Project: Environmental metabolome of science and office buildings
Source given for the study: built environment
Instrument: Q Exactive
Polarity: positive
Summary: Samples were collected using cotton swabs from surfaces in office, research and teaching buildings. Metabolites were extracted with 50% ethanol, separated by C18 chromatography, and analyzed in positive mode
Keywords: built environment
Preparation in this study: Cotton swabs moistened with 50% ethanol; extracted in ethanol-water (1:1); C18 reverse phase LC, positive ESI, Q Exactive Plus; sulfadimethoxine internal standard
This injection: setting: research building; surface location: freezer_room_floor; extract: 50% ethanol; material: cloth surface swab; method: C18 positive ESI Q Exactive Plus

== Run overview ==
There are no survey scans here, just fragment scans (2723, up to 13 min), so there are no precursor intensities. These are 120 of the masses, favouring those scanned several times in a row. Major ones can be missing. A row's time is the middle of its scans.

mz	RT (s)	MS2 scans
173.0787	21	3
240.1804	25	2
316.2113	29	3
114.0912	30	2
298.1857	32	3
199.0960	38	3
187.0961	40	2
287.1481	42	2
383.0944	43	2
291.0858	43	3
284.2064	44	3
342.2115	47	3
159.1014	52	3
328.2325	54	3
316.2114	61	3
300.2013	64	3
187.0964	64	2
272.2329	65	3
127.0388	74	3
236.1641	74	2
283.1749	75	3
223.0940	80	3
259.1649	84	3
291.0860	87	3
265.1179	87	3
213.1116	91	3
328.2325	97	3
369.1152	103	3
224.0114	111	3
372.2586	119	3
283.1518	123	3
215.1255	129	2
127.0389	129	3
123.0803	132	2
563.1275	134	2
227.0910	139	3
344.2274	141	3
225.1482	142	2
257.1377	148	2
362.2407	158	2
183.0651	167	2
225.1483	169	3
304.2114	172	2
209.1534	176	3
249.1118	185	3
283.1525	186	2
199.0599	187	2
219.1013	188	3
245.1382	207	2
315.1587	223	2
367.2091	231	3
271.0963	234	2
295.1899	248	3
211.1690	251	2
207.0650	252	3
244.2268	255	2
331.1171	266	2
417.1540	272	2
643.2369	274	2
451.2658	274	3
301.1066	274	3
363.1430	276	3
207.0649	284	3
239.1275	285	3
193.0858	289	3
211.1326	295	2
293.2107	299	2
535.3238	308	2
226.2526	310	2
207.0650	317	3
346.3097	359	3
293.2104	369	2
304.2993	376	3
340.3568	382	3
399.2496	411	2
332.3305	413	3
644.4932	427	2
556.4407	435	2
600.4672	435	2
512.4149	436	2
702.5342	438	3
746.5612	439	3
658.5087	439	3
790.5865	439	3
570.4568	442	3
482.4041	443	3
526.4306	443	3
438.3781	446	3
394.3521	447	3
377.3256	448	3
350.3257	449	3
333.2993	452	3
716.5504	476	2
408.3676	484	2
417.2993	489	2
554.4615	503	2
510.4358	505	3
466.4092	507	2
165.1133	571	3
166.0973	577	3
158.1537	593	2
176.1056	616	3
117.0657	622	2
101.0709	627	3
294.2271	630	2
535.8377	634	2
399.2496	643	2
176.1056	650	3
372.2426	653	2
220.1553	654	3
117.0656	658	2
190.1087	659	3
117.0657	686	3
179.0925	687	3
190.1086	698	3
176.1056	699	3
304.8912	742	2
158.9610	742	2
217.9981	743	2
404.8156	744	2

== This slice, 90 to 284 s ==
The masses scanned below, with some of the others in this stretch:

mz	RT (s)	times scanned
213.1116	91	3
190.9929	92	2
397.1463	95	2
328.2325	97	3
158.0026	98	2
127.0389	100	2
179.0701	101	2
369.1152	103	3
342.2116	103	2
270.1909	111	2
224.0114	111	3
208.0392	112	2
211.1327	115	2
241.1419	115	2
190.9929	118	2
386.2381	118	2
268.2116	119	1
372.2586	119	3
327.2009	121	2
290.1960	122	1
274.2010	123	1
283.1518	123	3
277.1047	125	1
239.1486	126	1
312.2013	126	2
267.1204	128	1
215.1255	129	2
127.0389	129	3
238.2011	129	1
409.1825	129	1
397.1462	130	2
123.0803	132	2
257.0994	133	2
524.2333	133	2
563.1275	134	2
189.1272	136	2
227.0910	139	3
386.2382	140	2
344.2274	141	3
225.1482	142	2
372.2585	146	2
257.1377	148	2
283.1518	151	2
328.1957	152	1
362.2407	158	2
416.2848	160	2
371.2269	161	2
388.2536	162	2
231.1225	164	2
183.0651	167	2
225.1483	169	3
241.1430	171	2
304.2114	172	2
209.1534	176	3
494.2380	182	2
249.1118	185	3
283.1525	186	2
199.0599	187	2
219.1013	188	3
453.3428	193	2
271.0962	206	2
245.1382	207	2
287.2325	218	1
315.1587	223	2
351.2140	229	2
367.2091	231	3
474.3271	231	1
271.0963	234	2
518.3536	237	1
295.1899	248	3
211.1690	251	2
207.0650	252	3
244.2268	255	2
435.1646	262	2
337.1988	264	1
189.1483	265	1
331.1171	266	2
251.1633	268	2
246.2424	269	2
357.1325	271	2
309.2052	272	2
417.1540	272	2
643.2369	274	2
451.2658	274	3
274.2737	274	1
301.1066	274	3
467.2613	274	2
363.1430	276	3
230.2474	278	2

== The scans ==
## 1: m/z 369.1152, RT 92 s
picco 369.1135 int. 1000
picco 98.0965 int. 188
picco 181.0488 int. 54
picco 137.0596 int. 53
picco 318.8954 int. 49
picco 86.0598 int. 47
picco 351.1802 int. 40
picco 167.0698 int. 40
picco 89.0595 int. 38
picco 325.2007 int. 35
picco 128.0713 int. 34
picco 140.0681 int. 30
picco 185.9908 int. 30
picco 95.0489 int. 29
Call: Ion formula probably C15H22NaO9+. This scan alone may not settle the call.

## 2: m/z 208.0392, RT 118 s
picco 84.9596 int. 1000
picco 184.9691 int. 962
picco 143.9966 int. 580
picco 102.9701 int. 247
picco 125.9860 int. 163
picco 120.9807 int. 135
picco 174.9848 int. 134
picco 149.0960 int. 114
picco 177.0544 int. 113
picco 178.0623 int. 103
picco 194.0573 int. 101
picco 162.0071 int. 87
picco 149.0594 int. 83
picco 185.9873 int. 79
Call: Formula: undetermined. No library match.

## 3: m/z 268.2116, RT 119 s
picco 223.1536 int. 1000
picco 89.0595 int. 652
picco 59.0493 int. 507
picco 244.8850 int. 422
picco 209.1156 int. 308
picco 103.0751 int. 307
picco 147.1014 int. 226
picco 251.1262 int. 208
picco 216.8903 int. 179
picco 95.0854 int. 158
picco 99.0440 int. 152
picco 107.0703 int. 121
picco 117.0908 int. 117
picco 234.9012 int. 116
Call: Ion C12H30NO5+, likely [M+NH4]+ of C12H26O5; structure open.
Fragment ions:
  59.0493 = C3H7O+
  89.0595 = C4H9O2+
  95.0854 = C7H11+
  99.0440 = C5H7O2+
  103.0751 = C5H11O2+
  107.0703 = C4H11O3+
  117.0908 = C6H13O2+
  147.1014 = C7H15O3+
  223.1536 = C10H23O5+ (loss of C2H7N)

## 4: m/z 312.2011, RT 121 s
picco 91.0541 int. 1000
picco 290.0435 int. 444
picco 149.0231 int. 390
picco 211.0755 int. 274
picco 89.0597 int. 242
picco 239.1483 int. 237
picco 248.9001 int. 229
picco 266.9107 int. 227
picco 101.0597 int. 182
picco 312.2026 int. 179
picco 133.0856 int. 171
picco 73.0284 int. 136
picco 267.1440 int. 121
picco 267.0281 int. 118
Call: Ion C13H30NO7+, likely [M+NH4]+ of C13H26O7; structure open. This scan alone may not settle the call.
Fragment ions:
  73.0284 = C3H5O2+
  89.0597 = C4H9O2+
  91.0541 = C7H7+
  101.0597 = C5H9O2+
  133.0856 = C6H13O3+
  239.1483 = C10H23O6+ (loss of C3H7NO)
  267.1440 = C11H23O7+ (loss of C2H7N)
  312.2026 = C13H30NO7+ precursor

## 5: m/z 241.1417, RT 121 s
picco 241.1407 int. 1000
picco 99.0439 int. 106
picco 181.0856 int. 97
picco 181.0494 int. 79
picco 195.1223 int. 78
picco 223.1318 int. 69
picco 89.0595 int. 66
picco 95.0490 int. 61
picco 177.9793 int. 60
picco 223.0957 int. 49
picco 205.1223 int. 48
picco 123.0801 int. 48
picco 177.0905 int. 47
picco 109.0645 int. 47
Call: Neutral losses: H2O to 223.1318. By mass alone: 123.0801 C8H11O+, 109.0645 C7H9O+, 99.0439 C5H7O2+, 95.0490 C6H7O+, 89.0595 C4H9O2+. Possible markers: 89.0595 (polyethylene glycol unit). Formula: undetermined. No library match.

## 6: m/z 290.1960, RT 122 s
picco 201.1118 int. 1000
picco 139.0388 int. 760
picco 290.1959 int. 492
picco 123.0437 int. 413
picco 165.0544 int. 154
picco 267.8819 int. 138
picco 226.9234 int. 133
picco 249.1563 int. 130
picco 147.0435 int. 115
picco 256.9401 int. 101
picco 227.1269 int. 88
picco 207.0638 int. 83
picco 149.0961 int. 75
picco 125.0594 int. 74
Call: Ion formula probably C14H28NO5+. This scan alone may not settle the call.
Fragment ions:
  123.0437 = C7H7O2+
  125.0594 = C7H9O2+
  139.0388 = C7H7O3+
  147.0435 = C9H7O2+
  149.0961 = C10H13O+
  201.1118 = C10H17O4+ (loss of C4H11NO)
  227.1269 = C12H19O4+
  290.1959 = C14H28NO5+ precursor

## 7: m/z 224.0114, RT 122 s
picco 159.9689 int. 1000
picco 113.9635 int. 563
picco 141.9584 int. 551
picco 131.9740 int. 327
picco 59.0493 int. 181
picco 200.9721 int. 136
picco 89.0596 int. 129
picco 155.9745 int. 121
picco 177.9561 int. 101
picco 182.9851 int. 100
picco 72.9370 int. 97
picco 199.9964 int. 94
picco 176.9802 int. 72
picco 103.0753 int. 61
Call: Likely iron adduct ion: FeC7H10N3O2+.

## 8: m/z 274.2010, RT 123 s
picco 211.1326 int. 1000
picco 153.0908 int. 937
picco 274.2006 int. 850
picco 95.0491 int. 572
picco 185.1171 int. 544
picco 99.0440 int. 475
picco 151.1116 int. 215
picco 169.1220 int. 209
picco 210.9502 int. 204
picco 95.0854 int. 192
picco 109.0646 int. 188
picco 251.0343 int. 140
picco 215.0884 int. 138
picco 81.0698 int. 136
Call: Ion C14H28NO4+, likely [M+NH4]+ of C14H24O4; structure open.
Fragment ions:
  81.0698 = C6H9+
  95.0491 = C6H7O+
  95.0854 = C7H11+
  99.0440 = C5H7O2+
  109.0646 = C7H9O+
  169.1220 = C10H17O2+
  185.1171 = C10H17O3+ (loss of C4H11NO)
  211.1326 = C12H19O3+
  274.2006 = C14H28NO4+ precursor

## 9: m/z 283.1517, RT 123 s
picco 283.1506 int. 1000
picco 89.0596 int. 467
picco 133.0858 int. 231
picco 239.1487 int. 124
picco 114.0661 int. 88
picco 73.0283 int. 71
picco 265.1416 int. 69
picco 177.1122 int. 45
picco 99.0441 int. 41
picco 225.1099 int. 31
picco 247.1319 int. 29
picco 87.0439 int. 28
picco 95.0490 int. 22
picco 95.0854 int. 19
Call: Neutral losses: H2O to 265.1416. By mass alone: 133.0858 C6H13O3+, 114.0661 C4H8N3O+, 99.0441 C5H7O2+, 89.0596 C4H9O2+, 87.0439 C4H7O2+, 73.0283 C3H5O2+. Possible markers: 133.0858 (polyethylene glycol unit), 89.0596 (polyethylene glycol unit). Formula: undetermined. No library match.

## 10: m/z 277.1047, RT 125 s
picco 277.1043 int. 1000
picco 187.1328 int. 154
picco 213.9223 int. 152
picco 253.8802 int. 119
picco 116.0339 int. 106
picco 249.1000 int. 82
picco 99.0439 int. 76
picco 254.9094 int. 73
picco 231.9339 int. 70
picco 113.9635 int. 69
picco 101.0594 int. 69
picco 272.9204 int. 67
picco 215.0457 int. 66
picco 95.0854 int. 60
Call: Ion formula probably C13H18NaO5+. This scan alone may not settle the call.

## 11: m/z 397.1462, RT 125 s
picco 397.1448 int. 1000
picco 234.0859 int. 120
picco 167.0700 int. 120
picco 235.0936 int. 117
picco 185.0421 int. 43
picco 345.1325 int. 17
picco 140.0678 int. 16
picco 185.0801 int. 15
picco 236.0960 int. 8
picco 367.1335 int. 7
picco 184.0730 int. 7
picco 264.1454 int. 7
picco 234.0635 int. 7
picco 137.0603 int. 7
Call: [M+Na]+ of C17H26O9; a weak lead is Dihydrosyringin, COc1cc(CCCO)cc(OC)c1OC1OC(CO)C(O)C(O)C1O or something close to it.
Structure candidates for C17H26O9 [M+Na]+, most likely first:
  41% Dihydrosyringin, COc1cc(CCCO)cc(OC)c1OC1OC(CO)C(O)C(O)C1O
  59% none of these
Fragment ions:
  137.0603 = C8H9O2+
  167.0700 = C9H11O3+
  185.0421 = C6H10NaO5+
  185.0801 = C9H13O4+
  234.0859 = C11H15NaO4+•
  235.0936 = C11H16NaO4+
  397.1448 = C17H26NaO9+ precursor

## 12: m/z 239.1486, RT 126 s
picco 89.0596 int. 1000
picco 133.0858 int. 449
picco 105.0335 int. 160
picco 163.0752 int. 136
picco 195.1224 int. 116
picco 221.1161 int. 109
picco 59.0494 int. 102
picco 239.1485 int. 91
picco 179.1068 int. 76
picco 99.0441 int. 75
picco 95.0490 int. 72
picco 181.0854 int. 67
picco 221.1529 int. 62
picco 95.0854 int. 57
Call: [M+H]+ of C10H22O6; a weak lead is pentaethylene glycol, OCCOCCOCCOCCOCCO or something close to it. Likely class: Organooxygen compounds.
Structure candidates for C10H22O6 [M+H]+, most likely first:
  38% pentaethylene glycol, OCCOCCOCCOCCOCCO
  62% none of these
Fragment ions:
  59.0494 = C3H7O+
  89.0596 = C4H9O2+
  95.0490 = C6H7O+
  95.0854 = C7H11+
  99.0441 = C5H7O2+
  105.0335 = C7H5O+
  133.0858 = C6H13O3+
  195.1224 = C8H19O5+ (loss of C2H4O)
  239.1485 = C10H23O6+ precursor

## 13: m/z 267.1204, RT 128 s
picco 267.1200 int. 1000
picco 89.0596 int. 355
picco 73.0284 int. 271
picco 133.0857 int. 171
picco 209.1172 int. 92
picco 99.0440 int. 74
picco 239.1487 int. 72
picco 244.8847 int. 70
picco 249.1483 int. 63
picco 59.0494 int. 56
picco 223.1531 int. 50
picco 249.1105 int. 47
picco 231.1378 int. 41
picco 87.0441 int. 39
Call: Ion C12H20NaO5+, likely [M+Na]+ of C12H20O5; structure open. This scan alone may not settle the call.
Fragment ions:
  59.0494 = C3H7O+
  73.0284 = C3H5O2+
  87.0441 = C4H7O2+
  89.0596 = C4H9O2+
  99.0440 = C5H7O2+
  133.0857 = C6H13O3+
  209.1172 = C12H17O3+
  267.1200 = C12H20NaO5+ precursor

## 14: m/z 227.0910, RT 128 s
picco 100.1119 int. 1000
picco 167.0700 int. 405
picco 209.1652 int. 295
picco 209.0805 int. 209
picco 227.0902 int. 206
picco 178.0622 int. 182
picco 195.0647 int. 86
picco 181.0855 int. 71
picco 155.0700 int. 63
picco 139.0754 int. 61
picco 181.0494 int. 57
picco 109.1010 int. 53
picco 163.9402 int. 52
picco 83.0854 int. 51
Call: Ion formula probably C11H15O5+. May be an in-source fragment.

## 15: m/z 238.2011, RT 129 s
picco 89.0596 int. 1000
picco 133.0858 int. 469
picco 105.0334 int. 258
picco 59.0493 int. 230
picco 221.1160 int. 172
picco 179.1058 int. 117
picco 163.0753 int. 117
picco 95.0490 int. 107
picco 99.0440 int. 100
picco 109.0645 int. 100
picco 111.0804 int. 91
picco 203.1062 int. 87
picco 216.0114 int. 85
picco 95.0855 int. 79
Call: Ion formula probably C11H28NO4+.
Fragment ions:
  59.0493 = C3H7O+
  89.0596 = C4H9O2+
  95.0490 = C6H7O+
  95.0855 = C7H11+
  99.0440 = C5H7O2+
  109.0645 = C7H9O+
  111.0804 = C7H11O+

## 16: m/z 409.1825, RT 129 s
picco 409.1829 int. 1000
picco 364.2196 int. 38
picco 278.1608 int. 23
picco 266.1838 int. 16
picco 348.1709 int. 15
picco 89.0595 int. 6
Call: Ion formula probably C16H34KO9+. This ion alone may not settle the call.

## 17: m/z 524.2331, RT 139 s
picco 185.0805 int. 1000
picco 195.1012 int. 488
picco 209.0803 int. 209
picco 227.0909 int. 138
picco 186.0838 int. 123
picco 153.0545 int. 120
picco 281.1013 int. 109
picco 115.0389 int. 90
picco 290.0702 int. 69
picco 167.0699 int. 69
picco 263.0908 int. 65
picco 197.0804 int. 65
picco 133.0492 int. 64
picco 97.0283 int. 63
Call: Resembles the [M+NH4]+ spectrum of 2-[(3,4,5-trihydroxyoxan-2-yl)oxymethyl]-6-(3,4,5-trimethoxyphenoxy)oxane-3,4,5-triol (COc1cc(OC2OC(COC3OCC(O)C(O)C3O)C(O)C(O)C2O)cc(OC)c1OC, m/z 496.2025); the precursor differs by +C2H4. Likely C22H34O13, observed as [M+NH4]+. The scaffold is a hypothesis.
Fragment ions:
  97.0283 = C5H5O2+
  115.0389 = C5H7O3+
  133.0492 = C5H9O4+
  153.0545 = C8H9O3+
  167.0699 = C9H11O3+
  185.0805 = C9H13O4+
  195.1012 = C11H15O3+
  197.0804 = C10H13O4+
  209.0803 = C11H13O4+
  227.0909 = C11H15O5+
  263.0908 = C14H15O5+
  281.1013 = C14H17O6+

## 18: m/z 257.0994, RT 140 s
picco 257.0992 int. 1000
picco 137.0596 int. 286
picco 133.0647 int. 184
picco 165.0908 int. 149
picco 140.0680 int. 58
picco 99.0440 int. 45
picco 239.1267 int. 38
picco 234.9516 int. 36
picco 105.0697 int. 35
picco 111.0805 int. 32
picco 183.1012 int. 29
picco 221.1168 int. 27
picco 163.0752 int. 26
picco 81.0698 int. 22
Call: Composition C10H18NaO6+; not identified further. This ion alone may not settle the call.
Fragment ions:
  81.0698 = C6H9+
  99.0440 = C5H7O2+
  105.0697 = C8H9+
  111.0805 = C7H11O+
  133.0647 = C9H9O+
  137.0596 = C8H9O2+
  163.0752 = C10H11O2+
  165.0908 = C10H13O2+
  183.1012 = C10H15O3+
  257.0992 = C10H18NaO6+ precursor

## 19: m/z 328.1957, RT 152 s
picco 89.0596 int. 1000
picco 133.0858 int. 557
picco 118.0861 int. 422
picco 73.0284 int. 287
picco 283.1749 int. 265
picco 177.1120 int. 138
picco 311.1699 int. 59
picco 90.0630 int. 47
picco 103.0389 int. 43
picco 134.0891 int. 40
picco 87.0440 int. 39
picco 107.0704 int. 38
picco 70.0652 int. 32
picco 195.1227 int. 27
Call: Composition C13H30NO8+; not identified further.
Fragment ions:
  73.0284 = C3H5O2+
  89.0596 = C4H9O2+
  103.0389 = C4H7O3+
  133.0858 = C6H13O3+
  177.1120 = C8H17O4+
  283.1749 = C12H27O7+ (loss of CH3NO)
  311.1699 = C13H27O8+ (loss of NH3)

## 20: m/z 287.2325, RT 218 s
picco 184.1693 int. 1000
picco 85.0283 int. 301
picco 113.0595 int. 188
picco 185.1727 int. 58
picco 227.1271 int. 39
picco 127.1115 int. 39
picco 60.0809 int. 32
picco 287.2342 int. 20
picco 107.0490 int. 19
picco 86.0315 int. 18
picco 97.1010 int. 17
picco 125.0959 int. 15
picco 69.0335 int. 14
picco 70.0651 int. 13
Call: Composition C15H31N2O3+; not identified further.
Structure candidates for C15H30N2O3 [M+H]+, most likely first:
  23% carboxymethyl-dimethyl-[3-(octanoylamino)propyl]azanium, CCCCCCCC(=O)NCCC[N+](C)(C)CC(=O)[O-]
  77% none of these
Fragment ions:
  85.0283 = C4H5O2+
  113.0595 = C6H9O2+
  184.1693 = C11H22NO+
  287.2342 = C15H31N2O3+ precursor

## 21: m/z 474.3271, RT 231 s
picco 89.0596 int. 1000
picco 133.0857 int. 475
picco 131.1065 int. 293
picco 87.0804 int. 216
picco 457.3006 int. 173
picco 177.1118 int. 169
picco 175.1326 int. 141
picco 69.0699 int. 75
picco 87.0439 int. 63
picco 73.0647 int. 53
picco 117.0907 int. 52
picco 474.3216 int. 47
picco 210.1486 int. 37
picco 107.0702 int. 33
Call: Ion C21H48NO10+, likely [M+NH4]+ of C21H44O10; structure open. Likely class: Organooxygen compounds.
Structure candidates for C21H44O10 [M+NH4]+, most likely first:
  44% CCCOCCOCCOCCOCCOCCOCCOCCOCCOCCO
  14% CC(C)OCCOCCOCCOCCOCCOCCOCCOCCOCCO
  4% CC(C)C(O)COCCOCCOCCOCCOCCOCCOCCOCCO
  38% none of these
Fragment ions:
  69.0699 = C5H9+
  73.0647 = C4H9O+
  87.0439 = C4H7O2+
  87.0804 = C5H11O+
  89.0596 = C4H9O2+
  117.0907 = C6H13O2+
  131.1065 = C7H15O2+
  133.0857 = C6H13O3+
  175.1326 = C9H19O3+
  177.1118 = C8H17O4+
  457.3006 = C21H45O10+ (loss of NH3)
  474.3216 = C21H48NO10+ precursor

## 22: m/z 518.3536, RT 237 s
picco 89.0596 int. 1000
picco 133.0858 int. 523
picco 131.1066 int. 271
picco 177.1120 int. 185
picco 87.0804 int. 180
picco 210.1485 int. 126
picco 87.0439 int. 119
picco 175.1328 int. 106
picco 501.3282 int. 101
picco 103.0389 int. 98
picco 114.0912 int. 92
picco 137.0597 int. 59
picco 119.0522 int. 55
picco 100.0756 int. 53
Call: Ion C23H52NO11+, likely [M+NH4]+ of C23H48O11; structure open. Likely class: Organooxygen compounds.
Structure candidates for C23H48O11 [M+NH4]+, most likely first:
  22% CCCOCCOCCOCCOCCOCCOCCOCCOCCOCCOCCO
  18% CC(C)OCCOCCOCCOCCOCCOCCOCCOCCOCCOCCO
  60% none of these
Fragment ions:
  87.0439 = C4H7O2+
  87.0804 = C5H11O+
  89.0596 = C4H9O2+
  103.0389 = C4H7O3+
  131.1066 = C7H15O2+
  133.0858 = C6H13O3+
  137.0597 = C8H9O2+
  175.1328 = C9H19O3+
  177.1120 = C8H17O4+
  210.1485 = C12H20NO2+

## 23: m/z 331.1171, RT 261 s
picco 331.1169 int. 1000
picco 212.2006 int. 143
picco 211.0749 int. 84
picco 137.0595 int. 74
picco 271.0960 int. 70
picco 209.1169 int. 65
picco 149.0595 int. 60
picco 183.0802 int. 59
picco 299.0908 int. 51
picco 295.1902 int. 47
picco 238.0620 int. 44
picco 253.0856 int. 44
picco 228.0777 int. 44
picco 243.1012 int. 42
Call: Ion C18H19O6+, likely [M+H]+ of C18H18O6; structure open. This scan alone may not settle the call.
Fragment ions:
  137.0595 = C8H9O2+
  149.0595 = C9H9O2+
  183.0802 = C13H11O+
  211.0749 = C14H11O2+
  228.0777 = C14H12O3+•
  238.0620 = C15H10O3+•
  243.1012 = C15H15O3+ (loss of C3H4O3)
  253.0856 = C16H13O3+ (loss of C2H6O3)
  271.0960 = C16H15O4+ (loss of C2H4O2)
  299.0908 = C17H15O5+ (loss of CH4O)
  331.1169 = C18H19O6+ precursor

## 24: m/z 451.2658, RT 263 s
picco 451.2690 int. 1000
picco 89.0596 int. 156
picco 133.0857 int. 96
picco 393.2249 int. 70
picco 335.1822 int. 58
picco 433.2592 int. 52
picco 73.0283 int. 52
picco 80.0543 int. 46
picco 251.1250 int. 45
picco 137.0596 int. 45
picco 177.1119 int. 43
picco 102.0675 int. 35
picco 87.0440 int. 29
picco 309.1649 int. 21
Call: By mass alone: 137.0596 C8H9O2+, 133.0857 C6H13O3+, 89.0596 C4H9O2+, 87.0440 C4H7O2+, 73.0283 C3H5O2+. Possible markers: 133.0857 (polyethylene glycol unit), 89.0596 (polyethylene glycol unit). Candidate ion formulas, none certain: C23H40NaO7+, score 0.16. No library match.

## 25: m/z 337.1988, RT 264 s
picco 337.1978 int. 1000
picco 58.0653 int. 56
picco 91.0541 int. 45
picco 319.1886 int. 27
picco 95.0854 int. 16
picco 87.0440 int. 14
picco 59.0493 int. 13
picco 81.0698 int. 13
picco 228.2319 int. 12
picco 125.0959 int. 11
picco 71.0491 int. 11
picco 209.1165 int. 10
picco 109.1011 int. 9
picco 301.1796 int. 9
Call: Neutral losses: H2O to 319.1886. By mass alone: 125.0959 C8H13O+, 109.1011 C8H13+, 95.0854 C7H11+, 91.0541 C7H7+, 87.0440 C4H7O2+, 81.0698 C6H9+, 71.0491 C4H7O+, 59.0493 C3H7O+, 58.0653 C3H8N+. Possible markers: 91.0541 (benzyl or tropylium). Formula: undetermined. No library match.

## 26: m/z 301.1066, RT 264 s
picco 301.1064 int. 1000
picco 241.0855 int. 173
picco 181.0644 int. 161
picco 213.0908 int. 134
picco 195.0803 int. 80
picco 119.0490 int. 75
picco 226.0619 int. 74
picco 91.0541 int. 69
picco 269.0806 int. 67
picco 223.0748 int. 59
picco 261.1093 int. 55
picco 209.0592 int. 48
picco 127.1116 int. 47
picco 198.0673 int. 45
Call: [M+H]+ of C17H16O5; a weak lead is COc1cc(C=Cc2cc(C=O)c(O)c(OC)c2)ccc1O or something close to it.
Structure candidates for C17H16O5 [M+H]+, most likely first:
  14% COc1cc(C=Cc2cc(C=O)c(O)c(OC)c2)ccc1O
  86% none of these
Fragment ions:
  91.0541 = C7H7+
  119.0490 = C8H7O+
  181.0644 = C13H9O+
  195.0803 = C14H11O+
  198.0673 = C13H10O2+•
  209.0592 = C14H9O2+ (loss of C3H8O3)
  213.0908 = C14H13O2+ (loss of C3H4O3)
  223.0748 = C15H11O2+ (loss of C2H6O3)
  226.0619 = C14H10O3+•
  241.0855 = C15H13O3+ (loss of C2H4O2)
  269.0806 = C16H13O4+ (loss of CH4O)
  301.1064 = C17H17O5+ precursor

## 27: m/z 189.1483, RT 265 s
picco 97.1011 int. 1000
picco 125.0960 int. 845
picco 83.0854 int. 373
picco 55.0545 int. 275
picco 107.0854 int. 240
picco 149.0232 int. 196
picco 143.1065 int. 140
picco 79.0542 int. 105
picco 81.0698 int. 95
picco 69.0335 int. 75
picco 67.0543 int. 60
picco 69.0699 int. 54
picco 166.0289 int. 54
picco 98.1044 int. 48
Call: Ion C10H21O3+, likely [M+H]+ of C10H20O3; structure open.
Fragment ions:
  55.0545 = C4H7+
  67.0543 = C5H7+
  69.0335 = C4H5O+
  69.0699 = C5H9+
  79.0542 = C6H7+
  81.0698 = C6H9+
  83.0854 = C6H11+
  97.1011 = C7H13+ (loss of C3H8O3)
  107.0854 = C8H11+
  125.0960 = C8H13O+
  143.1065 = C8H15O2+ (loss of C2H6O)

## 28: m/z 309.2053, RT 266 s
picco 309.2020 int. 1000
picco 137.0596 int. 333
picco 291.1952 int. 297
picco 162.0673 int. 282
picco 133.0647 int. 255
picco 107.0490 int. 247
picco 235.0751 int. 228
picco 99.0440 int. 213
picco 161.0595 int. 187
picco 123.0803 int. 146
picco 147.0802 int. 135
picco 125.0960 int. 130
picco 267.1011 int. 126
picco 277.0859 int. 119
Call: Neutral losses: H2O to 291.1952. Candidate ion formulas, none certain: C18H29O4+, score 0.89. Under C18H29O4+: assigned ions: 291.1952 C18H27O3+, 161.0595 C10H9O2+, 147.0802 C10H11O+, 137.0596 C8H9O2+, 133.0647 C9H9O+, 125.0960 C8H13O+, 123.0803 C8H11O+, 107.0490 C7H7O+, 99.0440 C5H7O2+. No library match.

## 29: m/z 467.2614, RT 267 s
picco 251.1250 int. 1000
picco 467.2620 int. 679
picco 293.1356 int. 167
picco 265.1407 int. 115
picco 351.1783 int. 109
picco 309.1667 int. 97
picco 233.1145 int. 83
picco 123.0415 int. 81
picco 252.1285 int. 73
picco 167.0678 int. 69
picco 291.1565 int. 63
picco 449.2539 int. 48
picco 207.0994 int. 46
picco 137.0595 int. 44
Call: Ion C23H40NaO8+, likely [M+Na]+ of C23H40O8; structure open. This scan alone may not settle the call.
Fragment ions:
  123.0415 = C5H8NaO2+
  137.0595 = C8H9O2+
  167.0678 = C7H12NaO3+
  207.0994 = C10H16NaO3+
  233.1145 = C12H18NaO3+
  251.1250 = C12H20NaO4+
  265.1407 = C13H22NaO4+
  291.1565 = C15H24NaO4+
  293.1356 = C14H22NaO5+
  309.1667 = C15H26NaO5+
  351.1783 = C17H28NaO6+
  467.2620 = C23H40NaO8+ precursor

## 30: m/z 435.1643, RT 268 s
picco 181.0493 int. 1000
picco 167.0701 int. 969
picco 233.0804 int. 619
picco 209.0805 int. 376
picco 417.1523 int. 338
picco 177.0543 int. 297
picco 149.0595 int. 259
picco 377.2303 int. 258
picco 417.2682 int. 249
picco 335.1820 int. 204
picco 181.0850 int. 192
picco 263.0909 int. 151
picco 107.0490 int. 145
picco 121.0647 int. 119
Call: Ion C22H27O9+, likely [M+H]+ of C22H26O9; structure open. This scan alone may not settle the call.
Structure candidates for C22H26O9 [M+H]+, most likely first:
  44% Ciwujiatone, COc1cc(C(=O)C2COC(c3cc(OC)c(O)c(OC)c3)C2CO)cc(OC)c1O
  56% none of these
Fragment ions:
  107.0490 = C7H7O+
  121.0647 = C8H9O+
  149.0595 = C9H9O2+
  167.0701 = C9H11O3+
  177.0543 = C10H9O3+
  181.0493 = C9H9O4+
  181.0850 = C10H13O3+
  209.0805 = C11H13O4+
  233.0804 = C13H13O4+
  263.0909 = C14H15O5+

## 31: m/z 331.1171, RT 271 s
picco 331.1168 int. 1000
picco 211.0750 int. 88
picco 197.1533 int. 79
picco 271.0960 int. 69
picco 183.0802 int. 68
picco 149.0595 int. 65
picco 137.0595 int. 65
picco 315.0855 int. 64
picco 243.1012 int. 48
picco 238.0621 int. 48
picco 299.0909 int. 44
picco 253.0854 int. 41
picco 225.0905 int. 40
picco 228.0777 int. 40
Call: Ion C18H19O6+, likely [M+H]+ of C18H18O6; structure open.
Fragment ions:
  137.0595 = C8H9O2+
  149.0595 = C9H9O2+
  183.0802 = C13H11O+
  211.0750 = C14H11O2+
  225.0905 = C15H13O2+
  228.0777 = C14H12O3+•
  238.0621 = C15H10O3+•
  243.1012 = C15H15O3+ (loss of C3H4O3)
  253.0854 = C16H13O3+ (loss of C2H6O3)
  271.0960 = C16H15O4+ (loss of C2H4O2)
  299.0909 = C17H15O5+ (loss of CH4O)
  315.0855 = C17H15O6+ (loss of CH4)
  331.1168 = C18H19O6+ precursor

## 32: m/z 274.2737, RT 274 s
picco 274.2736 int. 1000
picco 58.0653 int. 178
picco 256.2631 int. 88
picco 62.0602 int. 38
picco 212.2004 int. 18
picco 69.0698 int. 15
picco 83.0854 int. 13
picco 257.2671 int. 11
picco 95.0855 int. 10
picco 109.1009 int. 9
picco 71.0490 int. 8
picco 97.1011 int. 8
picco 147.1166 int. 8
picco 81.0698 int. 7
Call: Ion C16H36NO2+, likely [M+H]+ of C16H35NO2; structure open.
Structure candidates for C16H35NO2 [M+H]+, most likely first:
  23% 2-hydroxy-N,N-dimethyltetradecan-1-amine oxide, CCCCCCCCCCCCC(O)C[N+](C)(C)[O-]
  77% none of these
Fragment ions:
  58.0653 = C3H8N+
  62.0602 = C2H8NO+
  69.0698 = C5H9+
  71.0490 = C4H7O+
  81.0698 = C6H9+
  83.0854 = C6H11+
  95.0855 = C7H11+
  97.1011 = C7H13+
  109.1009 = C8H13+
  212.2004 = C13H26NO+
  256.2631 = C16H34NO+ (loss of H2O)
  274.2736 = C16H36NO2+ precursor

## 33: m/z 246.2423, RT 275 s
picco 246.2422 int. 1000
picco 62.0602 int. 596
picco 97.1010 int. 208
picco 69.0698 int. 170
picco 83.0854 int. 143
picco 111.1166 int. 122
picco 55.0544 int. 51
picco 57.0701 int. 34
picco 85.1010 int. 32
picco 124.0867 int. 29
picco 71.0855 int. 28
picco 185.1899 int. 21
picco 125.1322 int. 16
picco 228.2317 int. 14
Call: Ion C14H32NO2+, likely [M+H]+ of C14H31NO2; structure open.
Fragment ions:
  55.0544 = C4H7+
  57.0701 = C4H9+
  62.0602 = C2H8NO+
  69.0698 = C5H9+
  71.0855 = C5H11+
  83.0854 = C6H11+
  85.1010 = C6H13+
  97.1010 = C7H13+
  111.1166 = C8H15+
  246.2422 = C14H32NO2+ precursor

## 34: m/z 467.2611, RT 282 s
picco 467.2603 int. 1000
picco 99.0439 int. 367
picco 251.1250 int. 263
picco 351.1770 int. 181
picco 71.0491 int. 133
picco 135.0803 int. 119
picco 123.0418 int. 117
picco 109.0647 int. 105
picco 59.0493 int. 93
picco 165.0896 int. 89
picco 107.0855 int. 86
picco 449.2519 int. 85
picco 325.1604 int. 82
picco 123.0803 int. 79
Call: Ion formula probably C23H40NaO8+.
Fragment ions:
  59.0493 = C3H7O+
  71.0491 = C4H7O+
  99.0439 = C5H7O2+
  107.0855 = C8H11+
  109.0647 = C7H9O+
  123.0418 = C5H8NaO2+
  123.0803 = C8H11O+
  135.0803 = C9H11O+
  251.1250 = C12H20NaO4+
  351.1770 = C17H28NaO6+
  467.2603 = C23H40NaO8+ precursor

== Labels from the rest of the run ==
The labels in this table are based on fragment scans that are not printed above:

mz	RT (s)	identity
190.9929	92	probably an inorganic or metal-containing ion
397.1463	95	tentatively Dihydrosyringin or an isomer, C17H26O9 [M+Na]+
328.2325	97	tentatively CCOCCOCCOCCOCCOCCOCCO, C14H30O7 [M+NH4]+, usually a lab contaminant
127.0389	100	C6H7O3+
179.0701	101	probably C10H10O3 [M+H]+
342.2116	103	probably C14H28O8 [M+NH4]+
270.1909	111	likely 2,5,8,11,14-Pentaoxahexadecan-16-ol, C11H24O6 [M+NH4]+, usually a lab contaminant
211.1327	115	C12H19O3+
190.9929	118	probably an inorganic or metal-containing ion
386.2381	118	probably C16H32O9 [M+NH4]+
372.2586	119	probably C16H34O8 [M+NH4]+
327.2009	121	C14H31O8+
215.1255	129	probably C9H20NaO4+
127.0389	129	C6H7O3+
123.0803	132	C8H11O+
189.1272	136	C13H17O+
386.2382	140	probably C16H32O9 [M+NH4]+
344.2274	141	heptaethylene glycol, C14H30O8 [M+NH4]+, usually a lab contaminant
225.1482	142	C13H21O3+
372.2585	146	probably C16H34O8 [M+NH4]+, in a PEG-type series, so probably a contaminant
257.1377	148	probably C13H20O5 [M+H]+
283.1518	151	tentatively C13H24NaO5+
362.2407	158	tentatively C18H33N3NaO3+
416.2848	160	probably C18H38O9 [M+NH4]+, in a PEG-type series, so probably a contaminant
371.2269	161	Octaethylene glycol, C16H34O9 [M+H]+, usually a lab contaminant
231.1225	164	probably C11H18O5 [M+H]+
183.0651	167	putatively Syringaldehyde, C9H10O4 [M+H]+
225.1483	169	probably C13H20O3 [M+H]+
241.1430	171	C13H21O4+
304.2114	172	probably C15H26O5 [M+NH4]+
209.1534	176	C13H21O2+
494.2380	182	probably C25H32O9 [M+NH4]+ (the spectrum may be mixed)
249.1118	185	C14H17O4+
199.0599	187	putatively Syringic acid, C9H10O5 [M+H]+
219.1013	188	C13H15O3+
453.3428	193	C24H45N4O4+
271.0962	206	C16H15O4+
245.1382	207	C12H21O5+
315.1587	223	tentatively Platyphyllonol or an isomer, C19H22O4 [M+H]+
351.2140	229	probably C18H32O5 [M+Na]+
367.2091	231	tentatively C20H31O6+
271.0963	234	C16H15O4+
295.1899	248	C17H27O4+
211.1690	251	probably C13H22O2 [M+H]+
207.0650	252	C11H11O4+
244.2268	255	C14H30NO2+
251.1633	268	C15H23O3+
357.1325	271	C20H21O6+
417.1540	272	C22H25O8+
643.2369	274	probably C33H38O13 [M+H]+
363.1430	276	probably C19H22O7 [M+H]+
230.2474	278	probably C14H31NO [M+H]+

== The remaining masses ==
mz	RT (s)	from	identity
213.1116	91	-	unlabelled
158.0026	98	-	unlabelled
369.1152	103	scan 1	tentatively C15H22NaO9+
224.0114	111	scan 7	probably an iron adduct ion
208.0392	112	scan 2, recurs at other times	unlabelled (perhaps background, or a peak's tail)
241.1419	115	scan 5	unlabelled
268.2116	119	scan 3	probably C12H26O5 [M+NH4]+
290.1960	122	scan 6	tentatively C14H28NO5+
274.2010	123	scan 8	probably C14H24O4 [M+NH4]+
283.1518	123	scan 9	unlabelled
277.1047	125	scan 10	tentatively C13H18NaO5+
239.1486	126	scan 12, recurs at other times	tentatively pentaethylene glycol or an isomer, C10H22O6 [M+H]+, usually a lab contaminant (perhaps background, or a peak's tail)
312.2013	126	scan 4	probably C13H26O7 [M+NH4]+
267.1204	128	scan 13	probably C12H20O5 [M+Na]+
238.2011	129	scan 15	tentatively C11H28NO4+
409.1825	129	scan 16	tentatively C16H34KO9+
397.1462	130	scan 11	tentatively Dihydrosyringin or an isomer, C17H26O9 [M+Na]+
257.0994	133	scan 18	probably C10H18NaO6+
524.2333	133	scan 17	probably C22H34O13 [M+NH4]+
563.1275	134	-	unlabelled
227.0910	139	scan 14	tentatively C11H15O5+
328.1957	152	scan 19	C13H30NO8+
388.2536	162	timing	probably [M+NH4]+ of the molecule that gives 371.2269 (Octaethylene glycol), usually a lab contaminant
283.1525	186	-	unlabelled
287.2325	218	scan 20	C15H31N2O3+
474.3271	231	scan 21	probably C21H44O10 [M+NH4]+
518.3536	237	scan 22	probably C23H48O11 [M+NH4]+
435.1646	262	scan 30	probably C22H26O9 [M+H]+
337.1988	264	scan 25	unlabelled
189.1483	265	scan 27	probably C10H20O3 [M+H]+
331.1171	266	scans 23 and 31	probably C18H18O6 [M+H]+
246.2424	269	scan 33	probably C14H31NO2 [M+H]+
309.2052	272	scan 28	unlabelled
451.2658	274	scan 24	unlabelled
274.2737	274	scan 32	probably C16H35NO2 [M+H]+
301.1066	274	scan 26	tentatively COc1cc(C=Cc2cc(C=O)c(O)c(OC)c2)ccc1O or an isomer, C17H16O5 [M+H]+
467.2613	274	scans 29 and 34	probably C23H40O8 [M+Na]+

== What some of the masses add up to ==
- At 161 s, 2 masses probably come from one molecule, Octaethylene glycol (C16H34O9), usually a lab contaminant: 371.2269 [M+H]+ and 388.2536 [M+NH4]+.